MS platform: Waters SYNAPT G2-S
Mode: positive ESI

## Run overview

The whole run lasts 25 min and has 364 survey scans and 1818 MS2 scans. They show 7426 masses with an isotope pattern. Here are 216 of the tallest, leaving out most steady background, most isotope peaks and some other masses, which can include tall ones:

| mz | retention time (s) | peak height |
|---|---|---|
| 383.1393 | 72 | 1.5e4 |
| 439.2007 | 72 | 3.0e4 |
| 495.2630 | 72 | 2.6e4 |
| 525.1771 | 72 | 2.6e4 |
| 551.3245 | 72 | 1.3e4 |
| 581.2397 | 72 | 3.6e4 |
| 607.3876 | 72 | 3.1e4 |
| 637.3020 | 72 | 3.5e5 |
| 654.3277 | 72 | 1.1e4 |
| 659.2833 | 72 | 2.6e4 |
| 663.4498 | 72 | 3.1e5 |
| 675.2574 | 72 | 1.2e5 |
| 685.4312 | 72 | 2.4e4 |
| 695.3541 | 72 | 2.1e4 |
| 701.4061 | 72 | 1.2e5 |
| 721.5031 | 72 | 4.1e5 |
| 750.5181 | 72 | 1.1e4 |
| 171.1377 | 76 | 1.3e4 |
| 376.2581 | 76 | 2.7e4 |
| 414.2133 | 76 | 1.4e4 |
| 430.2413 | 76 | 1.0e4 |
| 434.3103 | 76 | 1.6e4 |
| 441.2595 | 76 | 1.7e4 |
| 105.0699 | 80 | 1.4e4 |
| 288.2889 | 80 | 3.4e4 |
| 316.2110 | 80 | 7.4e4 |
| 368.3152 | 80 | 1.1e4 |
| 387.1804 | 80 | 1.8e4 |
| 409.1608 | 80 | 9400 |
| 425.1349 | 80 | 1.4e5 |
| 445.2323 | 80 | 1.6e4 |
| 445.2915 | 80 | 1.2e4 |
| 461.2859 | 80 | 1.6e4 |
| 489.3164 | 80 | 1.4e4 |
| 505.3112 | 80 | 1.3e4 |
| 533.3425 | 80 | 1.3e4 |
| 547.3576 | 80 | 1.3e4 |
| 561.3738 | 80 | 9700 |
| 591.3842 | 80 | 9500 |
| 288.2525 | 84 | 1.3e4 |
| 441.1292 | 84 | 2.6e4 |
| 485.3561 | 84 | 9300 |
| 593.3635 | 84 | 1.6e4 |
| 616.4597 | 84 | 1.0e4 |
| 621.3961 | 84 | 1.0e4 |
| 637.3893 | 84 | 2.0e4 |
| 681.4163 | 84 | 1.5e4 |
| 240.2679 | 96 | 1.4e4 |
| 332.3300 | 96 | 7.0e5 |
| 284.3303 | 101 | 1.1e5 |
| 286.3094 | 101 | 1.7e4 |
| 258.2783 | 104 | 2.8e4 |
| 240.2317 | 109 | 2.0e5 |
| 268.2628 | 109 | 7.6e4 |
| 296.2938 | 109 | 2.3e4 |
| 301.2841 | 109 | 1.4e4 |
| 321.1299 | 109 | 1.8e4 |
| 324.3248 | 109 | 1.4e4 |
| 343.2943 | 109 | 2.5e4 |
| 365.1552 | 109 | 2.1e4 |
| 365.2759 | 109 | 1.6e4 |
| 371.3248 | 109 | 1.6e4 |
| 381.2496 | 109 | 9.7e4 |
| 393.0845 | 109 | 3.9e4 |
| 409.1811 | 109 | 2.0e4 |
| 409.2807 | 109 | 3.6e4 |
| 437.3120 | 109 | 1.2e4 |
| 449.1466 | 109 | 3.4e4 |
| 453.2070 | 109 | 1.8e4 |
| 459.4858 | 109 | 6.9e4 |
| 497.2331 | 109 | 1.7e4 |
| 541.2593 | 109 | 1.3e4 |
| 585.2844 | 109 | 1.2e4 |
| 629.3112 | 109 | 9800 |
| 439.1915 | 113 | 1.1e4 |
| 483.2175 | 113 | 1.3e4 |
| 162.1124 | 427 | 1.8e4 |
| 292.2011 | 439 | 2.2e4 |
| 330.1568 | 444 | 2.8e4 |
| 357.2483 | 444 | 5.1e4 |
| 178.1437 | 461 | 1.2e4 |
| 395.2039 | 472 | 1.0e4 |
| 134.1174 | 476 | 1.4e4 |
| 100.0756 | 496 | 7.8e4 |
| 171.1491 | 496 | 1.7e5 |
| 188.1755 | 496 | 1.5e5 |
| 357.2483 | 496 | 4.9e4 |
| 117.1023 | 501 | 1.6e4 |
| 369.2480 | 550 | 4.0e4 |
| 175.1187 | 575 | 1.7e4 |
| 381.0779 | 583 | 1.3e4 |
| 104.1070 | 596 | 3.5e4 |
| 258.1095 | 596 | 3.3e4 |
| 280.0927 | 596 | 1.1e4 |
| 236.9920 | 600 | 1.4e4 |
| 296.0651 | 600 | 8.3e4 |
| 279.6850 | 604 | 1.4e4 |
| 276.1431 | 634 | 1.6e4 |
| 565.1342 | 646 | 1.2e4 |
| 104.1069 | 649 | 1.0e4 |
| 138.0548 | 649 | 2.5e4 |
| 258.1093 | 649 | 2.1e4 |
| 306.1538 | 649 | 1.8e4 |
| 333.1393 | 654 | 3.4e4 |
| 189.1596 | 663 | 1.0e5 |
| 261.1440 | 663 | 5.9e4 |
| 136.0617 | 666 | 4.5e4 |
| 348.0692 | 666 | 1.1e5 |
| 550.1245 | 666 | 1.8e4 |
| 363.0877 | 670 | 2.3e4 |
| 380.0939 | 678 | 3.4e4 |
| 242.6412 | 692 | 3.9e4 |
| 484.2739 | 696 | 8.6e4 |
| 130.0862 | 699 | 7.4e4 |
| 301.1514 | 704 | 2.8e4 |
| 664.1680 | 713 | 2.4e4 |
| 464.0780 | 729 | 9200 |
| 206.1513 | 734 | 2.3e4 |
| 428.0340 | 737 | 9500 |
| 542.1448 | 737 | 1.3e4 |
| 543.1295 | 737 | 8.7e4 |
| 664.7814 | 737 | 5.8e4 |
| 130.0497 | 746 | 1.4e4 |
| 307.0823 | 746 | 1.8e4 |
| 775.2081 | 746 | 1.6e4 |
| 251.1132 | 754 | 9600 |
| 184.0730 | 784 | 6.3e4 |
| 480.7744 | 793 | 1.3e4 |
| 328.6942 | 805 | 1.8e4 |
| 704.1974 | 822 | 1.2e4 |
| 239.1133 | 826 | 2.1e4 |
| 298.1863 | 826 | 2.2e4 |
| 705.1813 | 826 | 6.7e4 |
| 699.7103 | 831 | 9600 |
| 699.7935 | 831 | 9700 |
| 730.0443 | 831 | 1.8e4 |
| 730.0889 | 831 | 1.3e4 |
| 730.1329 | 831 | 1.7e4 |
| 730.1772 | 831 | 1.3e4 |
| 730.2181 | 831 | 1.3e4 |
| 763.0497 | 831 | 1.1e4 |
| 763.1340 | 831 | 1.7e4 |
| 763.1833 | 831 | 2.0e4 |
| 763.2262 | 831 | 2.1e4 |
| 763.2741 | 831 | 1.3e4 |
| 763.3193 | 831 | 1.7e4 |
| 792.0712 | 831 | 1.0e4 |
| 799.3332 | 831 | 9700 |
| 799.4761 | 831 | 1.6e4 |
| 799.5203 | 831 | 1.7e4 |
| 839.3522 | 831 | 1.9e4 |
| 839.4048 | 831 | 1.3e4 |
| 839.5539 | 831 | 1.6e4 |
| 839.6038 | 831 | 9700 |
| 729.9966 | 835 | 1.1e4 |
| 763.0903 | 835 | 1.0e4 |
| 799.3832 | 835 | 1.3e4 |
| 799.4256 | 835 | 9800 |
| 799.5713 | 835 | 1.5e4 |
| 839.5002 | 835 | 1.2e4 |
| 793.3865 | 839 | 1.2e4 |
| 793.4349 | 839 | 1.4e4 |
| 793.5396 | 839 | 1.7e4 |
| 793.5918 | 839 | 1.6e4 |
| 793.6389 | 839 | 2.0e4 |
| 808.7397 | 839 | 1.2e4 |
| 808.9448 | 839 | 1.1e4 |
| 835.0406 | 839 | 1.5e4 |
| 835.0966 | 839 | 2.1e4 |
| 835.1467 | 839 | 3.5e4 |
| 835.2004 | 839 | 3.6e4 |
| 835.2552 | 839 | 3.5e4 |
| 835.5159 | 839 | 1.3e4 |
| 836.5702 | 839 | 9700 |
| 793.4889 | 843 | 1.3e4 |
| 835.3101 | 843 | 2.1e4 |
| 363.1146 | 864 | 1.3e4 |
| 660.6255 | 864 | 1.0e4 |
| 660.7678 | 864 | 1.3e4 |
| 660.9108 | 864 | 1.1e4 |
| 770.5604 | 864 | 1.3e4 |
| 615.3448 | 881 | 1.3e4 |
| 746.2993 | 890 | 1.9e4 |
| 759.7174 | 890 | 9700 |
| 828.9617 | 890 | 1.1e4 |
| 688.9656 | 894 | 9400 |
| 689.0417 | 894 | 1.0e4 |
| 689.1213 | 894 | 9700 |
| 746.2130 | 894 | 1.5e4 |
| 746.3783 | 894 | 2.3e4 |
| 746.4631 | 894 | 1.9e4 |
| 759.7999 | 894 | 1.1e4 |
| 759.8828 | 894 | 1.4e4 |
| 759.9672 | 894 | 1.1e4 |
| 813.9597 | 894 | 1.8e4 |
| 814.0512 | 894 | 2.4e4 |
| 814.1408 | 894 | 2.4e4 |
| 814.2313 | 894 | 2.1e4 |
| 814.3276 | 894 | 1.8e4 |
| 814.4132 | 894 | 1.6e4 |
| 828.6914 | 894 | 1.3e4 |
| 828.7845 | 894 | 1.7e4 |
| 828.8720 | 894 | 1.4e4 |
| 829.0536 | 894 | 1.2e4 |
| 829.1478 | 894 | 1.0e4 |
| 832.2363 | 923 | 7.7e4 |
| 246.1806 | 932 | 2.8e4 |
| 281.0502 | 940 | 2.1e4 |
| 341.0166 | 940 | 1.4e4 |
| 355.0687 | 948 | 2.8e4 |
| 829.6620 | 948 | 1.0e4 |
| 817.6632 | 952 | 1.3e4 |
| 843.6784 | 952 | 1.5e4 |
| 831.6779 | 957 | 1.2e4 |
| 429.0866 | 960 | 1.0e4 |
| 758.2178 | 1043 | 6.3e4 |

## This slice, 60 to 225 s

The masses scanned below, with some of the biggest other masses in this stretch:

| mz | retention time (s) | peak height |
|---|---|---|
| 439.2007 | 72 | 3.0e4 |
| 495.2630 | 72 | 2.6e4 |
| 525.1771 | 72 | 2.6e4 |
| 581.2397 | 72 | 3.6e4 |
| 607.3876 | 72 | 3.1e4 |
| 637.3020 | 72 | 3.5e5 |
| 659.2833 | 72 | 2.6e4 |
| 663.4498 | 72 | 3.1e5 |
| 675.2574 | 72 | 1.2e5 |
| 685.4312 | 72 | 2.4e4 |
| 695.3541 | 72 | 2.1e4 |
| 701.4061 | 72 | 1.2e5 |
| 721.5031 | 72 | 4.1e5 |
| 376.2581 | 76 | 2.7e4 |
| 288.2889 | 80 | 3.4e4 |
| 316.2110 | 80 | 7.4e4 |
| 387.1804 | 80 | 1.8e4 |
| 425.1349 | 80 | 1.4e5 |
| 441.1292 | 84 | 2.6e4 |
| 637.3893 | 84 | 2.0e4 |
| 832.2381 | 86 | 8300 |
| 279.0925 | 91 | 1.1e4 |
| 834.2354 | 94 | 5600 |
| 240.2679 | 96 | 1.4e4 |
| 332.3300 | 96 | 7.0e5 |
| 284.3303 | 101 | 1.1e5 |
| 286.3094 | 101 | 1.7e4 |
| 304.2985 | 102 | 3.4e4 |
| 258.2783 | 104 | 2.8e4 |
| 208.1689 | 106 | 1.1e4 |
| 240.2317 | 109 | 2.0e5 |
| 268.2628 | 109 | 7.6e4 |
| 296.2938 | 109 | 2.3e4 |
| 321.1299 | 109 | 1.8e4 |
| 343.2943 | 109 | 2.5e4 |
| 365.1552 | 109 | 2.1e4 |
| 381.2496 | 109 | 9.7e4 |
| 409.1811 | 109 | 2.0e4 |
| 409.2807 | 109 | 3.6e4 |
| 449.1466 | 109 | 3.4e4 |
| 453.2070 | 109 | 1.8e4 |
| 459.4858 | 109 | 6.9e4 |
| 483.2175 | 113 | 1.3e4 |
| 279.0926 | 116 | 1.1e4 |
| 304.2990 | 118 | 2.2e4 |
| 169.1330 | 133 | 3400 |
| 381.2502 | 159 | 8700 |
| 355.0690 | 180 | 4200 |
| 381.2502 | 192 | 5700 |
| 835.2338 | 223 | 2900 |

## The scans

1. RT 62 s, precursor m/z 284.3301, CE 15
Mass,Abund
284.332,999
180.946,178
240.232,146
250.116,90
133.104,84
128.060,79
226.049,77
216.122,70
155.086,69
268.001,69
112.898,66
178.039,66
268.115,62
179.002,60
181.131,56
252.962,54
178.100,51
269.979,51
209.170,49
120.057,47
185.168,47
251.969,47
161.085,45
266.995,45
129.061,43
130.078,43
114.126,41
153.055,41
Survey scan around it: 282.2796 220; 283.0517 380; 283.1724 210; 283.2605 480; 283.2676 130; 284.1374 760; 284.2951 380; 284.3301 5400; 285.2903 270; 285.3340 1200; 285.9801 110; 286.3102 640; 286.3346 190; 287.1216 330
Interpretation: No confident match or formula.

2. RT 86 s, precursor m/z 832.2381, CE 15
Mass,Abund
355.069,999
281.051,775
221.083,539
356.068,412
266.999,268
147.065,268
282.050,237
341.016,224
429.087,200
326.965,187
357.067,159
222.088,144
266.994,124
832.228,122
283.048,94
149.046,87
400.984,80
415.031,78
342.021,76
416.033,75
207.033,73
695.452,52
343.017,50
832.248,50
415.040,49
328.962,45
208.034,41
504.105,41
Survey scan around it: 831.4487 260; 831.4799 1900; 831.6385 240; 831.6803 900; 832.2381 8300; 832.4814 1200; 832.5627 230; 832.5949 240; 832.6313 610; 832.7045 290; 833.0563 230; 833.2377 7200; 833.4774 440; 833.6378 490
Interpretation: Small ions: 149.046 C6H5N4O+, 147.065 C6H11O4+.

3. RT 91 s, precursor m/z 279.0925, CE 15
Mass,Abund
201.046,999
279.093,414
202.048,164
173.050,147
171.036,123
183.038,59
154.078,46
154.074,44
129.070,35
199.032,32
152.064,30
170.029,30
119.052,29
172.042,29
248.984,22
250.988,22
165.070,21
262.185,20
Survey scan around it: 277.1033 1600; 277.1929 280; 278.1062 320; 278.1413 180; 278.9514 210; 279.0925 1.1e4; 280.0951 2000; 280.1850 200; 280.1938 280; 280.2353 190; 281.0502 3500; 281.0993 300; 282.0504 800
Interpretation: Mass differences fit C6H6 to 201.046. Tentatively Triphenylphosphine oxide, O=P(c1ccccc1)(c1ccccc1)c1ccccc1 (C18H15OP, [M+H]+). This scan alone may not settle the call.
Ranked candidates for C18H15OP [M+H]+: 70% Triphenylphosphine oxide, O=P(c1ccccc1)(c1ccccc1)c1ccccc1; 30% something else

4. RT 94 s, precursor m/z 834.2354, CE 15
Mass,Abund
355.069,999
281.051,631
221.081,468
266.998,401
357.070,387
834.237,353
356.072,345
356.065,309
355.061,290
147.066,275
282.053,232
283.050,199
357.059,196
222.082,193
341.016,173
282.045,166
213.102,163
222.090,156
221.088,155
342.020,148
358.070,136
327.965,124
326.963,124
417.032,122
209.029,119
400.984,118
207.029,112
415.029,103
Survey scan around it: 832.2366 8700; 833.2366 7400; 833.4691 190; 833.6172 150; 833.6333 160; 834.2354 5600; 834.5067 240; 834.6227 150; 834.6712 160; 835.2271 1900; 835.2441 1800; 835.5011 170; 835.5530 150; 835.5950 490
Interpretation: Small ions: 147.066 C7H7N4+.

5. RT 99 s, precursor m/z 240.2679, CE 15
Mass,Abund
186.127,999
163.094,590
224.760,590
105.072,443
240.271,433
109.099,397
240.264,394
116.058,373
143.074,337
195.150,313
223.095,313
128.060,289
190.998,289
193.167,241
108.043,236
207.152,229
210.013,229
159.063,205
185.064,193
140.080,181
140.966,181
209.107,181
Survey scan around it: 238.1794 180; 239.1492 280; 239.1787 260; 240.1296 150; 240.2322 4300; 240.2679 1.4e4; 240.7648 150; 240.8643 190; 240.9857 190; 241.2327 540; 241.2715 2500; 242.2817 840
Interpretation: Tentative composition C16H34N+. Another ion of the same compound would help confirm this. Some main peaks are unassigned, so the spectrum may be mixed.

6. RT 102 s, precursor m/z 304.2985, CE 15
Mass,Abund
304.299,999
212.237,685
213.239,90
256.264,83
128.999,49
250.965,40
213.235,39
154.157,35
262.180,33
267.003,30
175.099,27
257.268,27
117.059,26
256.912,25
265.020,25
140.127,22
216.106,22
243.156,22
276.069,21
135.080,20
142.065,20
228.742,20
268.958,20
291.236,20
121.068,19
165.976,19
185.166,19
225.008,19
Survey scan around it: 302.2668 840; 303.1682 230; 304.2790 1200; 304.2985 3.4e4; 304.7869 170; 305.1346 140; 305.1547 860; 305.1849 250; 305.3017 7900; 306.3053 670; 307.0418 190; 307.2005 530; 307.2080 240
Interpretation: [M]+ of C21H38N; a weak lead is Benzododecinium, CCCCCCCCCCCC[N+](C)(C)Cc1ccccc1 or something close to it. Likely class: Benzene and substituted derivatives.

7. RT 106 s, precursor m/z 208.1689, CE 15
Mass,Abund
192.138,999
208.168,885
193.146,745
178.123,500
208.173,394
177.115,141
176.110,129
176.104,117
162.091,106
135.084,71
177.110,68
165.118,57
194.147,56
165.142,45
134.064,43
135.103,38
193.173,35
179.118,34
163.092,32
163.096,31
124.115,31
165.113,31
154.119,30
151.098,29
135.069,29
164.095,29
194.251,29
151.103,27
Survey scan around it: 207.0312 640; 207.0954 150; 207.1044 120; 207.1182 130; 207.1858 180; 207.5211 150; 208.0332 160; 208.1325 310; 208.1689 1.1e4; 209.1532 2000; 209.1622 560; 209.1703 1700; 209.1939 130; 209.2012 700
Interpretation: Tentative composition C13H22NO+.
Ranked candidates for C13H21NO [M+H]+: 13% CC(C)(C)c1ccc(O)c(C(C)(C)C)n1 (in silico); 87% something else

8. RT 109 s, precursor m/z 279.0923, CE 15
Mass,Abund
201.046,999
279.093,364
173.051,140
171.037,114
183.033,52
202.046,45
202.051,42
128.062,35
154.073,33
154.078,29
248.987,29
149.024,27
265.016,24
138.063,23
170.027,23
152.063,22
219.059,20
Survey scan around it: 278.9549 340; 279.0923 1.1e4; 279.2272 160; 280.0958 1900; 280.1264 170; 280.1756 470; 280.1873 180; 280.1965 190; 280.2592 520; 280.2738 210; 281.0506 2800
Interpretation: Mass differences fit C6H6 to 201.046. Tentatively Triphenylphosphine oxide, O=P(c1ccccc1)(c1ccccc1)c1ccccc1 (C18H15OP, [M+H]+). This scan alone may not settle the call.
Ranked candidates for C18H15OP [M+H]+: 58% Triphenylphosphine oxide, O=P(c1ccccc1)(c1ccccc1)c1ccccc1; 4% 2-diphenylphosphanylphenol, Oc1ccccc1P(c1ccccc1)c1ccccc1; 38% something else

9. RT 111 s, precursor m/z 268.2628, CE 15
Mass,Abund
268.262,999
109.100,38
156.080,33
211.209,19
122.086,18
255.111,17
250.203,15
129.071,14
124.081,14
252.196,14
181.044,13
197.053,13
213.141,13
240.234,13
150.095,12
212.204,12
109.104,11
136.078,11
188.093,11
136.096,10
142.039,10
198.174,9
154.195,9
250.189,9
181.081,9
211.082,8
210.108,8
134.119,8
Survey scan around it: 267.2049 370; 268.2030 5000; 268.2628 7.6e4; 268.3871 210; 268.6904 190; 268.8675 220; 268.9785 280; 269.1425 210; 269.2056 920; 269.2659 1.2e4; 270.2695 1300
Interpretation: Tentative composition C17H34NO+.

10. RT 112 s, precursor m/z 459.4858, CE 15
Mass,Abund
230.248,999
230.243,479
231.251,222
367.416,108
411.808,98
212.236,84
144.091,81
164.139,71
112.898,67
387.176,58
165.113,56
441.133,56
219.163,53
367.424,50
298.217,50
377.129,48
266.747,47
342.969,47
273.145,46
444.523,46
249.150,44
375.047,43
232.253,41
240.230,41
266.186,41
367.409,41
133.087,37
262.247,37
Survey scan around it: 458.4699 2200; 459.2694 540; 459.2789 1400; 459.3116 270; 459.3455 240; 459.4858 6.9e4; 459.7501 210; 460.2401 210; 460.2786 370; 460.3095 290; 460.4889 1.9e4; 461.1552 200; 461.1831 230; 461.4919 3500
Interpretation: The ion at 230.248 would be the monomer if this is a proton-bound dimer. Small ions: 165.113 C8H13N4+, 164.139 C6H18N3O2+.

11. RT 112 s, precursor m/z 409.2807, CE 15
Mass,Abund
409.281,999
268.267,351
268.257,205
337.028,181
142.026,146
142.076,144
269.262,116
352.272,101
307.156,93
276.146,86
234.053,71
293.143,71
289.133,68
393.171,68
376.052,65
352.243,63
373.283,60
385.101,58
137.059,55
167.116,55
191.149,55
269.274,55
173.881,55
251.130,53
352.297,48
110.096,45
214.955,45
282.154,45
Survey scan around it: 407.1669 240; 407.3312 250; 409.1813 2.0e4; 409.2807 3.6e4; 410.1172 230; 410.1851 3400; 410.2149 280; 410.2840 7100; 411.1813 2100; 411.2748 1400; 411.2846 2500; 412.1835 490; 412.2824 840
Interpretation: Small ions: 110.096 C7H12N+.

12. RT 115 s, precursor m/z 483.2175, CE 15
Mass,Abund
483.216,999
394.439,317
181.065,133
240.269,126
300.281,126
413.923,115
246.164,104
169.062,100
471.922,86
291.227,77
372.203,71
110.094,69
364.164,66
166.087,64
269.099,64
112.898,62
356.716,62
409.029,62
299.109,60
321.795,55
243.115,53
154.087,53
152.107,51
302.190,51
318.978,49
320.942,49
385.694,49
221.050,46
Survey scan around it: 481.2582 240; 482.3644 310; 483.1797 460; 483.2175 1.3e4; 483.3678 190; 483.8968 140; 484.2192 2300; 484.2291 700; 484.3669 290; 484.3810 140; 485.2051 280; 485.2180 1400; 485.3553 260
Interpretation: Small ions: 154.087 C8H12NO2+, 152.107 C9H14NO+.

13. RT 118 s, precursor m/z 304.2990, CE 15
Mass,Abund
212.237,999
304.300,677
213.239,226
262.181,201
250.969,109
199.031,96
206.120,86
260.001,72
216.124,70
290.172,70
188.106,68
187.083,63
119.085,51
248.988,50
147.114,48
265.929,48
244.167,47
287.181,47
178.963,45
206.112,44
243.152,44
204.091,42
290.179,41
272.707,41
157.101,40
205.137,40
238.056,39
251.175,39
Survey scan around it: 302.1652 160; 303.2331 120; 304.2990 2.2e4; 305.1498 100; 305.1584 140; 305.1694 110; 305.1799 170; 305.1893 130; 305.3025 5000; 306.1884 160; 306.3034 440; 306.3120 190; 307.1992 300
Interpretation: Assigned ions: 212.237 C14H30N+, 119.085 C9H11+. [M]+ of C21H38N; a weak lead is Benzododecinium, CCCCCCCCCCCC[N+](C)(C)Cc1ccccc1 or something close to it.

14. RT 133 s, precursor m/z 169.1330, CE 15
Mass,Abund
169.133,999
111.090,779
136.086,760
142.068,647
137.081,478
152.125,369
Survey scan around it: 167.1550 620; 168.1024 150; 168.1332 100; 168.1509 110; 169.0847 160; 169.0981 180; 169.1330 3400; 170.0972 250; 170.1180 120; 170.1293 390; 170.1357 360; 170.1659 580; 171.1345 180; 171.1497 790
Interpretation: Tentative composition C9H17N2O+. Some main peaks are unassigned, so the spectrum may be mixed.

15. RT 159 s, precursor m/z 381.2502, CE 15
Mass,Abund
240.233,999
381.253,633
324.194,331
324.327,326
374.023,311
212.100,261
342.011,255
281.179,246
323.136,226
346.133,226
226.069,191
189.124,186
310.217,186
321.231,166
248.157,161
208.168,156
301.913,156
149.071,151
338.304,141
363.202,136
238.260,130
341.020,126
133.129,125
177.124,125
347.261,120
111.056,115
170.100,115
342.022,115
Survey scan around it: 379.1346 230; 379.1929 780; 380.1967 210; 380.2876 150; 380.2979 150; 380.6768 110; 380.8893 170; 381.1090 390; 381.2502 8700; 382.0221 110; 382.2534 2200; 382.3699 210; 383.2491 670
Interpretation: Mass differences fit C2H4O2 to 321.231, C2H8NO4P to 240.233.

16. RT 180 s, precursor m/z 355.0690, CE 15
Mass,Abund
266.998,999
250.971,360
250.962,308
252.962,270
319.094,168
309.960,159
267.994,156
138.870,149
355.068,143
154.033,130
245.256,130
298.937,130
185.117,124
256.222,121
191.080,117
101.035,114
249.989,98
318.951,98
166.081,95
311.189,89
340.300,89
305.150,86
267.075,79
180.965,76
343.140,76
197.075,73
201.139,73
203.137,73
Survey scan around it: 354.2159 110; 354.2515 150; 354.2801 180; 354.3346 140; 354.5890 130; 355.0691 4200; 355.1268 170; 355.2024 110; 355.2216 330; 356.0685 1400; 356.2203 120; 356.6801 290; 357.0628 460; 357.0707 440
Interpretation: Mass differences fit HCl to 319.094. Small ions: 101.035 C3H5N2O2+.

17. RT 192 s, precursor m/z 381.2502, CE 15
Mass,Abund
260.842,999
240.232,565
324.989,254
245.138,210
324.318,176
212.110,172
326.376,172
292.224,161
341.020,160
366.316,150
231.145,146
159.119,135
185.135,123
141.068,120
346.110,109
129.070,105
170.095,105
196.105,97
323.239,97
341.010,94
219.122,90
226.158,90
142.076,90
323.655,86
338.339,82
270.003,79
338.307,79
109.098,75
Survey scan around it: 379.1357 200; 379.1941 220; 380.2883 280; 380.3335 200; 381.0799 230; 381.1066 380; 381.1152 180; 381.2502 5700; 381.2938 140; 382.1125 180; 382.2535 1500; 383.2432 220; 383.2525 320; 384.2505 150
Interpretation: Mass differences fit C2H8NO4P to 240.232. Small ions: 129.070 C10H9+.

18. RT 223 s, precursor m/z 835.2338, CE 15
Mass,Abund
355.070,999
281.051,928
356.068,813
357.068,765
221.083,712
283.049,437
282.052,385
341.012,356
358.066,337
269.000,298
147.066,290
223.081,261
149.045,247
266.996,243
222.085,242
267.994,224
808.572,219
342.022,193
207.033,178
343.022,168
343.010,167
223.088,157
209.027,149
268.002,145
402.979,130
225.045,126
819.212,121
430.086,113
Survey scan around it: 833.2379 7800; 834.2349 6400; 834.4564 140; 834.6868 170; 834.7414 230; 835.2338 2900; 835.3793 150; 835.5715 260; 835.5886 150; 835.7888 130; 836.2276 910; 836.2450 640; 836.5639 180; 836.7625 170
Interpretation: Small ions: 149.045 C6H5N4O+, 147.066 C7H7N4+. The spectrum may be mixed.

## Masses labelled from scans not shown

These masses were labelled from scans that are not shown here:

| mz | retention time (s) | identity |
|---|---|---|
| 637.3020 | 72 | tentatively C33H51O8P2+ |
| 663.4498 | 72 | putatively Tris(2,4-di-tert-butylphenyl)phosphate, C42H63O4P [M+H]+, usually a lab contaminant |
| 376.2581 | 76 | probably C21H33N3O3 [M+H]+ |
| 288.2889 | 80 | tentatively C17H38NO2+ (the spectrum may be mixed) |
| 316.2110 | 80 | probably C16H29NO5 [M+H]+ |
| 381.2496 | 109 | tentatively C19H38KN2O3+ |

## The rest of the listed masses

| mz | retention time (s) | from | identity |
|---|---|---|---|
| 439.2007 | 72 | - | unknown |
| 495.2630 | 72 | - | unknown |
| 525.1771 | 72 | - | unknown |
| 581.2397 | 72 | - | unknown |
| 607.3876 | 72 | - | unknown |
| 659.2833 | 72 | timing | probably [M+Na]+ of the molecule that gives 637.3020 (tentatively C33H50O8P2) |
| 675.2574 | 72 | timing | probably [M+K]+ of the molecule that gives 637.3020 (tentatively C33H50O8P2) |
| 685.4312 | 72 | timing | probably [M+Na]+ of the molecule that gives 663.4498 (putatively Tris(2,4-di-tert-butylphenyl)phosphate), usually a lab contaminant |
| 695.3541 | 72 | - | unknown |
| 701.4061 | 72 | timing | probably [M+K]+ of the molecule that gives 663.4498 (putatively Tris(2,4-di-tert-butylphenyl)phosphate), usually a lab contaminant |
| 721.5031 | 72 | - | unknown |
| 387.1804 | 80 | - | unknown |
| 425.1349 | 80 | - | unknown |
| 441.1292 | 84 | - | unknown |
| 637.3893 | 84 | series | likely an ethoxylated polymer, in a series with steps of C2H4O |
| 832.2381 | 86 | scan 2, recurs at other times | unknown (perhaps background, or a peak's tail) |
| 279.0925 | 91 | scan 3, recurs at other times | tentatively Triphenylphosphine oxide, C18H15OP [M+H]+, usually a lab contaminant (perhaps background, or a peak's tail) |
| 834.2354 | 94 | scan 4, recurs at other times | unknown (perhaps background, or a peak's tail) |
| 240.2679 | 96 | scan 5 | tentatively C16H34N+ (the spectrum may be mixed) |
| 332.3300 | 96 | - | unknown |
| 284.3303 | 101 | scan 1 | unknown |
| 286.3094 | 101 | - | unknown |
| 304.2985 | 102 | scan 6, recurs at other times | tentatively Benzododecinium or an isomer, C21H38N [M]+, usually a lab contaminant (perhaps background, or a peak's tail) |
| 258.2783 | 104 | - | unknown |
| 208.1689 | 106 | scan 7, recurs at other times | tentatively C13H22NO+ (perhaps background, or a peak's tail) |
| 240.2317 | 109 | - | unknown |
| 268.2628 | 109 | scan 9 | tentatively C17H34NO+ |
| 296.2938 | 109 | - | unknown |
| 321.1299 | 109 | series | likely an ethoxylated polymer, in a series with steps of C2H4O |
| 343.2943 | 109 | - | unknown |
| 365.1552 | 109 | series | likely an ethoxylated polymer, in a series with steps of C2H4O |
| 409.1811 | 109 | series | likely an ethoxylated polymer, in a series with steps of C2H4O |
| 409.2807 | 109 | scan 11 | unknown |
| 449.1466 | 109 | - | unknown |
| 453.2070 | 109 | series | likely an ethoxylated polymer, in a series with steps of C2H4O |
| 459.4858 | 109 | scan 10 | unknown |
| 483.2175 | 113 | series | likely an ethoxylated polymer, in a series with steps of C2H4O |
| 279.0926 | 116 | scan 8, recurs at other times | tentatively Triphenylphosphine oxide, C18H15OP [M+H]+, usually a lab contaminant (perhaps background, or a peak's tail) |
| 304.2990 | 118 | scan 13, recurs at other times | tentatively Benzododecinium or an isomer, C21H38N [M]+, usually a lab contaminant (perhaps background, or a peak's tail) |
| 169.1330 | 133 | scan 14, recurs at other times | tentatively C9H17N2O+ (the spectrum may be mixed) (perhaps background, or a peak's tail) |
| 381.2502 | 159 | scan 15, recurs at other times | unknown (perhaps background, or a peak's tail) |
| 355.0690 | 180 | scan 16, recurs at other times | unknown (perhaps background, or a peak's tail) |
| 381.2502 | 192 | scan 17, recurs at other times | unknown (perhaps background, or a peak's tail) |
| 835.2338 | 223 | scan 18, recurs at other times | unknown (perhaps background, or a peak's tail) |

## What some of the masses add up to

- At 72 s, 3 masses probably come from one molecule, putatively Tris(2,4-di-tert-butylphenyl)phosphate (C42H63O4P), usually a lab contaminant: 663.4498 [M+H]+, 685.4312 [M+Na]+ and 701.4061 [M+K]+.
- At 72 s, 3 masses probably come from one molecule, C33H50O8P2: 637.3020 [M+H]+, 659.2833 [M+Na]+ and 675.2574 [M+K]+.